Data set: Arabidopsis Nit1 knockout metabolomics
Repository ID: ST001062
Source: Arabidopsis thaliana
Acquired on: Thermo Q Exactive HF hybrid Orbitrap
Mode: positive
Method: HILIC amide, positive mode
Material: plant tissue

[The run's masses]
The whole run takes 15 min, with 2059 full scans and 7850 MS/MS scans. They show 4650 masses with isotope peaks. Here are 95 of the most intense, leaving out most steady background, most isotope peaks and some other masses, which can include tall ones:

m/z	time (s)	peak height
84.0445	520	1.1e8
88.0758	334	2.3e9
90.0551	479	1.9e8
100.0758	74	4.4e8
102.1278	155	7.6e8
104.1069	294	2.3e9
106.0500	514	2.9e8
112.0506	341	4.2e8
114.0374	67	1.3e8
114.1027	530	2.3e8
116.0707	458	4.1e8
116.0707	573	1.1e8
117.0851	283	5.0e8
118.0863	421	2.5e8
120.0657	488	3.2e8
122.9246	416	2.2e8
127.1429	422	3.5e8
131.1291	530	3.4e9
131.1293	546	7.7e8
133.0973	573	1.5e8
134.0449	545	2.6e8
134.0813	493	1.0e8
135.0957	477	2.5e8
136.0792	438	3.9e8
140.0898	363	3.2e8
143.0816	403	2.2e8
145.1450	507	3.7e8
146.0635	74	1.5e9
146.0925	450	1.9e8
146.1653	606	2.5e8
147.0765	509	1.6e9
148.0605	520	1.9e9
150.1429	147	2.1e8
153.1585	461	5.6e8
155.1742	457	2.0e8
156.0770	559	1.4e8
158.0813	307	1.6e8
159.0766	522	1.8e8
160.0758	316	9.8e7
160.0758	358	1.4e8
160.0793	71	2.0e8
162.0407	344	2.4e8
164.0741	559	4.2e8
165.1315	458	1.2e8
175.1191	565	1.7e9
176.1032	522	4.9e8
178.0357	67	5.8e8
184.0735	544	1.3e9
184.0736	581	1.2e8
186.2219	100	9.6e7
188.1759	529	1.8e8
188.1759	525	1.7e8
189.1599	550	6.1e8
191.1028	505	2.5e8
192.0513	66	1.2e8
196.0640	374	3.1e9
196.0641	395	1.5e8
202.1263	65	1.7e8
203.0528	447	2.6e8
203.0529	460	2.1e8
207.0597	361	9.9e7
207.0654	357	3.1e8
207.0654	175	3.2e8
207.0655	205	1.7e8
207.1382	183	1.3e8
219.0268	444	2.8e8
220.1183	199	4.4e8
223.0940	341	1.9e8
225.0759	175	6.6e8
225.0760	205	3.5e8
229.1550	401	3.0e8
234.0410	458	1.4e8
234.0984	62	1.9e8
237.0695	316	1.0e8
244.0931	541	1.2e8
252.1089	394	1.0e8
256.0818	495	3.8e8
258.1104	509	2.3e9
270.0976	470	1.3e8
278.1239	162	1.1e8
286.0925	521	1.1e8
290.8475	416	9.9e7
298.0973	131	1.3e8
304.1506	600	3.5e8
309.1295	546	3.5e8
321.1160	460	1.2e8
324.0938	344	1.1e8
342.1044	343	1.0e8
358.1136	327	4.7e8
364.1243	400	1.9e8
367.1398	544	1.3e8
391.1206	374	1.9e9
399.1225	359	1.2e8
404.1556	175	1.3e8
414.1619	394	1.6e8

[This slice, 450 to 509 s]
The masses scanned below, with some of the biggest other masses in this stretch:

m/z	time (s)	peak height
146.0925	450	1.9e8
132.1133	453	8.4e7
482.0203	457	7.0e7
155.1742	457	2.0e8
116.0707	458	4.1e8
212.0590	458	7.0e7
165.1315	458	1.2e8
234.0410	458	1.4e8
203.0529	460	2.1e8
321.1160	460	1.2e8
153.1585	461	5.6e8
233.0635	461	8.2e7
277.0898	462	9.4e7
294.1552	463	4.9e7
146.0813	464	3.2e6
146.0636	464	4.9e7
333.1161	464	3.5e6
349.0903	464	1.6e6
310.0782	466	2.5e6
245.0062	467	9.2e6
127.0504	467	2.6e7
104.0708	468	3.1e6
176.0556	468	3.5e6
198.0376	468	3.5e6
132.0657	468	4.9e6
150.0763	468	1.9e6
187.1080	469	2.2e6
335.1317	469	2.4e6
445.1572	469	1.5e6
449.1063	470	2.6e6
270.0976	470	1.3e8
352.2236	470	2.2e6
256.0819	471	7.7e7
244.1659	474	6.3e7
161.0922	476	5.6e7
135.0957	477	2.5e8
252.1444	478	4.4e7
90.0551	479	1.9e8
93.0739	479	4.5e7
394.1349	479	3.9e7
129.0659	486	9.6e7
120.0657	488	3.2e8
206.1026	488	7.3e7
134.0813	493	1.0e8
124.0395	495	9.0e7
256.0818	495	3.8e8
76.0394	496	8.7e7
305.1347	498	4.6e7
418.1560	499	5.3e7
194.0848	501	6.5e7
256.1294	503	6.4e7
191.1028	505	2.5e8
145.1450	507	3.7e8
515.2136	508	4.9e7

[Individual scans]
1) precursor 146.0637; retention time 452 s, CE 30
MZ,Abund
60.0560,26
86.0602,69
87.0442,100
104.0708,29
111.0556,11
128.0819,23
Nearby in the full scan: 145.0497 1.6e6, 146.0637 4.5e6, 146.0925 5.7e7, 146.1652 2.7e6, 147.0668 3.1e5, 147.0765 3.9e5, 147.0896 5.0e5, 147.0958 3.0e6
Best ion formula, uncertain: C6H12NOS+. This scan alone may not settle the call. The spectrum may be mixed.

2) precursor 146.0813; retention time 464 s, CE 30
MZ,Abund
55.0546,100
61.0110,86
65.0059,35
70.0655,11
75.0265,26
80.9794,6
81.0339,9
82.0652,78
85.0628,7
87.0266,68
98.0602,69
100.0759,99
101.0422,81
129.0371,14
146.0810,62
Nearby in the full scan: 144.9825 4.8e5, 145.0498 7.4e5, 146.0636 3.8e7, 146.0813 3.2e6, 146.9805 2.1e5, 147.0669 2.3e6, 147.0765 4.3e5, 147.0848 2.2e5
[M+H]+ of C6H11NO3; a weak lead is N-Isobutyrylglycine, CC(C)C(=O)NCC(=O)O or something close to it. Estimated probability 0.65. The spectrum may be mixed.
Annotated peaks:
- 55.0546 C4H7+ loss of C2H5NO3
- 70.0655 C4H8N+ loss of C2H4O3
- 81.0339 C5H5O+
- 82.0652 C5H8N+ loss of CH2O2 + H2O
- 98.0602 C5H8NO+ loss of CH4O2
- 100.0759 C5H10NO+ loss of CH2O2
- 146.0810 C6H12NO3+ precursor
Chance of each structure for C6H11NO3 [M+H]+:
- N-Isobutyrylglycine, CC(C)C(=O)NCC(=O)O 0.21
- O=C(O)C1CCC(O)CN1 0.04
- none of these 0.75

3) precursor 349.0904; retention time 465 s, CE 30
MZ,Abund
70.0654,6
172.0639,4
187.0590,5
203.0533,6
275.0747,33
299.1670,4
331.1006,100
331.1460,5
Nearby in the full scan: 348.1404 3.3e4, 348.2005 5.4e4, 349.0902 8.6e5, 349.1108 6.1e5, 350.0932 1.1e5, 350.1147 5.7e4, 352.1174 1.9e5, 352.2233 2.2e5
Ion formula C12H22KO9+; adduct and structure open. This ion alone may not settle the call.

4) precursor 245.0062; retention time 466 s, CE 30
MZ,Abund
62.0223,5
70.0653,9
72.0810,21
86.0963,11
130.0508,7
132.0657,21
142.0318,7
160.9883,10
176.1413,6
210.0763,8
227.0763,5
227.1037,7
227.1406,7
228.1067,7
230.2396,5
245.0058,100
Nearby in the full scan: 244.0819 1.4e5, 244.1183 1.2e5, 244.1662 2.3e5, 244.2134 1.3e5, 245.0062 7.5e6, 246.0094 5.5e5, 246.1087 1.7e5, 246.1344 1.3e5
No formula scored well. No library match.

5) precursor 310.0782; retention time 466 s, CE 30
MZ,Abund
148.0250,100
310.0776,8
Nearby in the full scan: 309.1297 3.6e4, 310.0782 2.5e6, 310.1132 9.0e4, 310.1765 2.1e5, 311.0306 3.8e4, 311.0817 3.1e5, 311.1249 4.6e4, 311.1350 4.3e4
Best ion formula, uncertain: C11H20NO5S2+. Estimated probability 0.51.
Annotated peaks:
- 148.0250 C5H10NS2+ loss of C6H10O5
- 310.0776 C11H20NO5S2+ precursor
Chance of each structure for C11H19NO5S2 [M+H]+:
- CSC=CCC(=N)SC1OC(CO)C(O)C(O)C1O (in silico) 0.12
- none of these 0.88

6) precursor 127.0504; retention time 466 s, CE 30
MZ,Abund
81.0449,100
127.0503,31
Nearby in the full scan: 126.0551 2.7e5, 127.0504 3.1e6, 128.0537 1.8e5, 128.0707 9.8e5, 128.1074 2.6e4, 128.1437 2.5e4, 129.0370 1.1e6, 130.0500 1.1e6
Likely 4-imidazoleacetic acid, O=C(O)Cc1cnc[nH]1 (C5H6N2O2, [M+H]+). Estimated probability 0.79. Class: Azoles.
Annotated peaks:
- 81.0449 C4H5N2+ loss of CH2O2
- 127.0503 C5H7N2O2+ precursor
Chance of each structure for C5H6N2O2 [M+H]+:
- 4-imidazoleacetic acid, O=C(O)Cc1cnc[nH]1 0.79
- none of these 0.21

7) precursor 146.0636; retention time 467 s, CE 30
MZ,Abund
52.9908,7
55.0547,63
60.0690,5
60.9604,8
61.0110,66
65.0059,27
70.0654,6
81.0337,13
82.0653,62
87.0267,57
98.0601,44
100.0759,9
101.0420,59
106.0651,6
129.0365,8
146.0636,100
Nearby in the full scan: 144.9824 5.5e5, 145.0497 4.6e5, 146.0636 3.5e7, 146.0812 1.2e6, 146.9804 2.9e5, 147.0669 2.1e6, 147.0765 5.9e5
Ion formula C6H12NOS+; adduct and structure open. Estimated probability 1.00. Class: Sulfoxides.
Annotated peaks:
- 55.0547 C4H7+ loss of C2H5NOS
- 61.0110 C2H5S+ loss of C4H7NO
- 65.0059 CH5OS+ loss of C5H7N
- 70.0654 C4H8N+ loss of C2H4OS
- 81.0337 C5H5O+
- 82.0653 C5H8N+ loss of CH4OS
- 87.0267 C4H7S+ loss of C2H5NO
- 98.0601 C5H8NO+ loss of CH4S
- 100.0759 C5H10NO+ loss of CH2S
- 101.0420 C5H9S+ loss of CH3NO
- 129.0365 C6H9OS+ loss of NH3
- 146.0636 C6H12NOS+ precursor

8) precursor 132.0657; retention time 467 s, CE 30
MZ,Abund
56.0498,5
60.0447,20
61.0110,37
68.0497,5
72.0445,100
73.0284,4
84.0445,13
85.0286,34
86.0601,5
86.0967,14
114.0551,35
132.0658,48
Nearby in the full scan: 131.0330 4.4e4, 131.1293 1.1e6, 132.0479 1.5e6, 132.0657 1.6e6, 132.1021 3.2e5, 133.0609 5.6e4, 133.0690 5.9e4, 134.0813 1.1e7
Ion formula C5H10NO3+; adduct and structure open. Estimated probability 1.00. Class: Organooxygen compounds.
Annotated peaks:
- 56.0498 C3H6N+ loss of C2H4O3
- 60.0447 C2H6NO+ loss of C3H4O2
- 68.0497 C4H6N+ loss of CH2O2 + H2O
- 72.0445 C3H6NO+ loss of C2H4O2
- 73.0284 C3H5O2+ loss of C2H5NO
- 84.0445 C4H6NO+ loss of CH4O2
- 85.0286 C4H5O2+ loss of CH5NO
- 86.0601 C4H8NO+ loss of CH2O2
- 114.0551 C5H8NO2+ loss of H2O
- 132.0658 C5H10NO3+ precursor
Chance of each structure for C5H11NO4 [M+H-H2O]+:
- 3-amino-5-(hydroxymethyl)oxolane-2,4-diol, NC1C(O)OC(CO)C1O 0.24
- 3-amino-2,4,5-trihydroxypentanal, NC(C(O)C=O)C(O)CO 0.12
- 2-amino-3,4,5-trihydroxypentanal, NC(C=O)C(O)C(O)CO 0.05
- 4-amino-4-deoxy-arabinopyranose, NC1COC(O)C(O)C1O 0.05
- 5-(aminomethyl)oxolane-2,3,4-triol, NCC1OC(O)C(O)C1O 0.03
- none of these 0.51

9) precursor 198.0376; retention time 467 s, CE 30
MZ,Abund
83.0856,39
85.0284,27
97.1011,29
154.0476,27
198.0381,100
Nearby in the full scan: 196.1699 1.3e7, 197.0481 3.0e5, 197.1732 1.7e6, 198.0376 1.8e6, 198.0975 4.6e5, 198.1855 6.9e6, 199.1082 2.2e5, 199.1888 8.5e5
Ion formula C6H9NNaO5+; adduct and structure open. This ion alone may not settle the call. The spectrum may be mixed.

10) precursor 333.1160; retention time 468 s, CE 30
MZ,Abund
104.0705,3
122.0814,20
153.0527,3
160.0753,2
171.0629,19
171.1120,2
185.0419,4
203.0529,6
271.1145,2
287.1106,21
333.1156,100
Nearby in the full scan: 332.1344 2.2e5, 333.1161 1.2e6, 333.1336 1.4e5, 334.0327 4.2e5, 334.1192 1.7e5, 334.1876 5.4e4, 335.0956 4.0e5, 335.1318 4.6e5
Ion C12H22NaO9+, likely [M+Na]+ of C12H22O9; structure open. Estimated probability 0.99.
Annotated peaks:
- 153.0527 C6H10NaO3+ loss of C6H12O6
- 171.0629 C6H12NaO4+ loss of C6H10O5
- 185.0419 C6H10NaO5+ loss of C6H12O4
- 203.0529 C6H12NaO6+ loss of C6H10O3
- 287.1106 C11H20NaO7+ loss of CH2O2
- 333.1156 C12H22NaO9+ precursor

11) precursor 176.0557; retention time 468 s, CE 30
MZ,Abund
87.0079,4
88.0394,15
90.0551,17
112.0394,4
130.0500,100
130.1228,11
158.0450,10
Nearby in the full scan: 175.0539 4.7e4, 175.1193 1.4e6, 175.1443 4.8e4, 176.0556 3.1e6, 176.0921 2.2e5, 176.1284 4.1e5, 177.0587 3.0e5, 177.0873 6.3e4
Tentatively Alanine, N-(carboxyacetyl)-, CC(NC(=O)CC(=O)O)C(=O)O (C6H9NO5, [M+H]+). Estimated probability 0.64. Class: Carboxylic acids and derivatives.
Annotated peaks:
- 87.0079 C3H3O3+ loss of C3H7NO2
- 88.0394 C3H6NO2+ loss of C3H4O3
- 90.0551 C3H8NO2+ loss of C3H2O3
- 112.0394 C5H6NO2+ loss of CH2O2 + H2O
- 130.0500 C5H8NO3+ loss of CH2O2
- 158.0450 C6H8NO4+ loss of H2O
Chance of each structure for C6H9NO5 [M+H]+:
- Alanine, N-(carboxyacetyl)-, CC(NC(=O)CC(=O)O)C(=O)O 0.64
- 3-hydroxy-2-(2-oxopropanoylamino)propanoic acid, CC(=O)C(=O)NC(CO)C(=O)O 0.05
- none of these 0.31

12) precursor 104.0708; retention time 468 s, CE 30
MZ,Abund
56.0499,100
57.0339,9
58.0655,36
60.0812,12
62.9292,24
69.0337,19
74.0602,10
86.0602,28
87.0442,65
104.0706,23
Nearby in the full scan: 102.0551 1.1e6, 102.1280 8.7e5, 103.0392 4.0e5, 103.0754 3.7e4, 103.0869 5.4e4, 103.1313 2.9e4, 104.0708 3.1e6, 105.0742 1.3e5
Ion formula C4H10NO2+; adduct and structure open. Estimated probability 1.00.
Annotated peaks:
- 56.0499 C3H6N+ loss of CH4O2
- 57.0339 C3H5O+ loss of CH5NO
- 58.0655 C3H8N+ loss of CH2O2
- 60.0812 C3H10N+ loss of CO2
- 69.0337 C4H5O+ loss of H2O + NH3
- 74.0602 C3H8NO+ loss of CH2O
- 86.0602 C4H8NO+ loss of H2O
- 87.0442 C4H7O2+ loss of NH3
- 104.0706 C4H10NO2+ precursor

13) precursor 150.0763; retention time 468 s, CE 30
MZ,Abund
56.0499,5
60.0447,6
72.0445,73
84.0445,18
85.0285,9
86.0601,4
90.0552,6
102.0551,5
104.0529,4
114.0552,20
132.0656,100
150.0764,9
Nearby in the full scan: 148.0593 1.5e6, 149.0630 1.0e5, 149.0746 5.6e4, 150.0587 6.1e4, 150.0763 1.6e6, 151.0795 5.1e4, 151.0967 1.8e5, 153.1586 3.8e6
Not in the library, but it fragments like Kanosamine (NC(C(O)C=O)C(O)C(O)CO) offset by -30.0106 = -CH2O. Likely C5H11NO4, observed as [M+H]+. The formula is firmer than the structure.
Annotated peaks:
- 56.0499 C3H6N+ loss of C2H6O4
- 60.0447 C2H6NO+ loss of C3H6O3
- 72.0445 C3H6NO+ loss of C2H6O3
- 84.0445 C4H6NO+
- 85.0285 C4H5O2+
- 86.0601 C4H8NO+ loss of CH2O2 + H2O
- 90.0552 C3H8NO2+ loss of C2H4O2
- 102.0551 C4H8NO2+ loss of CH4O2
- 114.0552 C5H8NO2+ loss of 2 H2O
- 132.0656 C5H10NO3+ loss of H2O
- 150.0764 C5H12NO4+ precursor

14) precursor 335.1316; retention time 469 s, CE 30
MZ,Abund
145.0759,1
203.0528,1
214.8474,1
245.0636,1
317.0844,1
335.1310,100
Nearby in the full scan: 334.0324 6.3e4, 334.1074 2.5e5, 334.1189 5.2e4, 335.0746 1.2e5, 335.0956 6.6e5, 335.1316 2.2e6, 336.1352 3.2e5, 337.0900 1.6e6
Best ion formula, uncertain: C12H24NaO9+. Estimated probability 0.67.
Annotated peaks:
- 203.0528 C6H12NaO6+ loss of C6H12O3
- 245.0636 C8H14NaO7+ loss of C4H10O2
- 335.1310 C12H24NaO9+ precursor

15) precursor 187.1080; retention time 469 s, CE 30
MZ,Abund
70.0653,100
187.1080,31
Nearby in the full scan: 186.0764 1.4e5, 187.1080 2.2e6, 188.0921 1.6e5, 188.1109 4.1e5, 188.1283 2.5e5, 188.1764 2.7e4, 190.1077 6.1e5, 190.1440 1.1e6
[M+H]+ of C8H14N2O3; a weak lead is H-pro-ala-oh, CC(NC(=O)C1CCCN1)C(=O)O or something close to it. Estimated probability 0.51. Class: Carboxylic acids and derivatives.
Annotated peaks:
- 70.0653 C4H8N+ loss of C4H7NO3
- 187.1080 C8H15N2O3+ precursor

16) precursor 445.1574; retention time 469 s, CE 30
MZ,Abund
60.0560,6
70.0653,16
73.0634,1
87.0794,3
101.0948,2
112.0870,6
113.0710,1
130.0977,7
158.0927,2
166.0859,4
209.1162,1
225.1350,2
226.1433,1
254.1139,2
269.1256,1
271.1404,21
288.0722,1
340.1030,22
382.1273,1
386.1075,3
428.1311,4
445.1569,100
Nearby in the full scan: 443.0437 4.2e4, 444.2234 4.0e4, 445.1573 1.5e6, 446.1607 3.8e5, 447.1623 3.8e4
Best ion formula, uncertain: C17H25N4O10+. Estimated probability 0.81. Class: Carboxylic acids and derivatives.
Annotated peaks:
- 70.0653 C4H8N+
- 112.0870 C5H10N3+
- 113.0710 C5H9N2O+
- 130.0977 C5H12N3O+
- 158.0927 C6H12N3O2+
- 166.0859 C9H12NO2+
- 225.1350 C10H17N4O2+
- 226.1433 C12H20NO3+
- 254.1139 C11H16N3O4+ loss of C6H9NO6
- 269.1256 C11H17N4O4+ loss of C6H8O6
- 271.1404 C11H19N4O4+ loss of C6H6O6
- 288.0722 C11H14NO8+ loss of C6H11N3O2
- 340.1030 C15H18NO8+ loss of C2H7N3O2
- 428.1311 C17H22N3O10+ loss of NH3
- 445.1569 C17H25N4O10+ precursor

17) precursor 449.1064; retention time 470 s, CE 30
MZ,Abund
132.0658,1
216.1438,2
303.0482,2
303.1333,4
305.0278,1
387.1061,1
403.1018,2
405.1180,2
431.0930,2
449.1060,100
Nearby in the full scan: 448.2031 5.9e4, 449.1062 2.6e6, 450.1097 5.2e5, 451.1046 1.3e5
Ion formula C16H26KO12+; adduct and structure open. This ion alone may not settle the call.

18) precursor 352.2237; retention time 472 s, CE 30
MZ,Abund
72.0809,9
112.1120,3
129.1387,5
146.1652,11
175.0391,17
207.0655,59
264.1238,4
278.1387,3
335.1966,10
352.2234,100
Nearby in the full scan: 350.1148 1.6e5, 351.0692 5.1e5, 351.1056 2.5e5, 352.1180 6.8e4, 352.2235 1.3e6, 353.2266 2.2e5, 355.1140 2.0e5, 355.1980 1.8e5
Likely COc1cc(C=CC(=O)NCCCCNCCCN)cc(OC)c1O (C18H29N3O4, [M+H]+). Estimated probability 0.74. Class: Phenols.
Annotated peaks:
- 72.0809 C4H10N+
- 112.1120 C7H14N+
- 129.1387 C7H17N2+ (*CCCCNCCCN)
- 146.1652 C7H20N3+ (*NCCCCNCCCN)
- 175.0391 C10H7O3+
- 207.0655 C11H11O4+ (*C(=O)C=Cc1cc(OC)c(O)c(OC)c1)
- 264.1238 C14H18NO4+ (*CCCNC(=O)C=Cc1cc(OC)c(O)c(OC)c1)
- 278.1387 C15H20NO4+ (*CCCCNC(=O)C=Cc1cc(OC)c(O)c(OC)c1)
- 335.1966 C18H27N2O4+ loss of NH3
- 352.2234 C18H30N3O4+ precursor
Chance of each structure for C18H29N3O4 [M+H]+:
- COc1cc(C=CC(=O)NCCCCNCCCN)cc(OC)c1O 0.74
- none of these 0.26

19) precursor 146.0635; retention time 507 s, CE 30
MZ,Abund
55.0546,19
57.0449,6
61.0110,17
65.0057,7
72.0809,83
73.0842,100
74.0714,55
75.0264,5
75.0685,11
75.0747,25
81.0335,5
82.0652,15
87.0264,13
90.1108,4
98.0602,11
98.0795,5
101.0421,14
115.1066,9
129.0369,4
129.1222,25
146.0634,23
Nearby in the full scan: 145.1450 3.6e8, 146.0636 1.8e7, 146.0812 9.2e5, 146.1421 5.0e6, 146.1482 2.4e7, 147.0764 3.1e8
Ion formula C6H12NOS+; adduct and structure open. The spectrum may be mixed.

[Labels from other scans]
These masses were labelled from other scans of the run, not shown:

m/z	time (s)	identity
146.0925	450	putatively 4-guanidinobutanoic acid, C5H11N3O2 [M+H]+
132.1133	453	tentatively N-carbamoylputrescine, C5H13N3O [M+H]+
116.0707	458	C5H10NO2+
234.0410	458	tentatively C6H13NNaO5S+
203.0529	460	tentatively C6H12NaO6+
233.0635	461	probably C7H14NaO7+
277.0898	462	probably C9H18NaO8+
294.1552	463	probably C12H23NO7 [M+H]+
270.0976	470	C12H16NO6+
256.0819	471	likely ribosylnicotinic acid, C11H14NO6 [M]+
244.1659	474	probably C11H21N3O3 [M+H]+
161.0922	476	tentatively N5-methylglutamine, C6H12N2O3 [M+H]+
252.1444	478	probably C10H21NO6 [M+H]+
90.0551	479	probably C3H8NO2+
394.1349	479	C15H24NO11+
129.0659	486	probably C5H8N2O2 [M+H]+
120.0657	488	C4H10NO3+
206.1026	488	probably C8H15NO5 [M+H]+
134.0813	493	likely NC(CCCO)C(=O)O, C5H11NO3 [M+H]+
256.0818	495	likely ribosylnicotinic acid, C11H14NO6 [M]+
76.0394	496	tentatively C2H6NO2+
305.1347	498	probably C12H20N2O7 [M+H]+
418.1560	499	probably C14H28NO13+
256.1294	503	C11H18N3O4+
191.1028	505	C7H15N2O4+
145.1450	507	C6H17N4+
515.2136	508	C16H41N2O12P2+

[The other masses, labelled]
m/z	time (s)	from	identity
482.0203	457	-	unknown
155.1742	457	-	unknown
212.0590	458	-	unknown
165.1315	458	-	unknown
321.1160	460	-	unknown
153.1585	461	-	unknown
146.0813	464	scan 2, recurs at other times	tentatively N-Isobutyrylglycine or an isomer, C6H11NO3 [M+H]+ (the spectrum may be mixed) (perhaps background, or a peak's tail)
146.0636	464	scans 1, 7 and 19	tentatively C6H12NOS+ (the spectrum may be mixed)
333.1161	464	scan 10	probably C12H22O9 [M+Na]+
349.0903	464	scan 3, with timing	probably [M+K]+ of the molecule that gives 333.1161 (C12H22O9)
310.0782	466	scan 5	tentatively C11H20NO5S2+
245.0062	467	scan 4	unknown
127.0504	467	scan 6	likely 4-imidazoleacetic acid, C5H6N2O2 [M+H]+
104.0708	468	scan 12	C4H10NO2+
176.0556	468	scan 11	tentatively Alanine, N-(carboxyacetyl)-, C6H9NO5 [M+H]+
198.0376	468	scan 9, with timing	probably [M+Na]+ of the molecule that gives 176.0556 (tentatively Alanine, N-(carboxyacetyl)-)
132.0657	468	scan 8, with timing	probably [M+H-H2O]+ of the molecule that gives 150.0763 (C5H11NO4)
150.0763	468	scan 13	probably C5H11NO4 [M+H]+
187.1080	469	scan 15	tentatively H-pro-ala-oh or an isomer, C8H14N2O3 [M+H]+
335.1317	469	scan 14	tentatively C12H24NaO9+
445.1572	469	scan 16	tentatively C17H25N4O10+
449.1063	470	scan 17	probably C16H26KO12+
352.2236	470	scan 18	likely COc1cc(C=CC(=O)NCCCCNCCCN)cc(OC)c1O, C18H29N3O4 [M+H]+
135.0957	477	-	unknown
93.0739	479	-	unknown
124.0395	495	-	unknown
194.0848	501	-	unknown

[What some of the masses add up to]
- At 464 s, 2 masses probably come from one molecule, C12H22O9: 333.1161 [M+Na]+ and 349.0903 [M+K]+.
- At 468 s, 2 masses probably come from one molecule, tentatively Alanine, N-(carboxyacetyl)- (C6H9NO5): 176.0556 [M+H]+ and 198.0376 [M+Na]+.
- At 468 s, 2 masses probably come from one molecule, C5H11NO4: 150.0763 [M+H]+ and 132.0657 [M+H-H2O]+.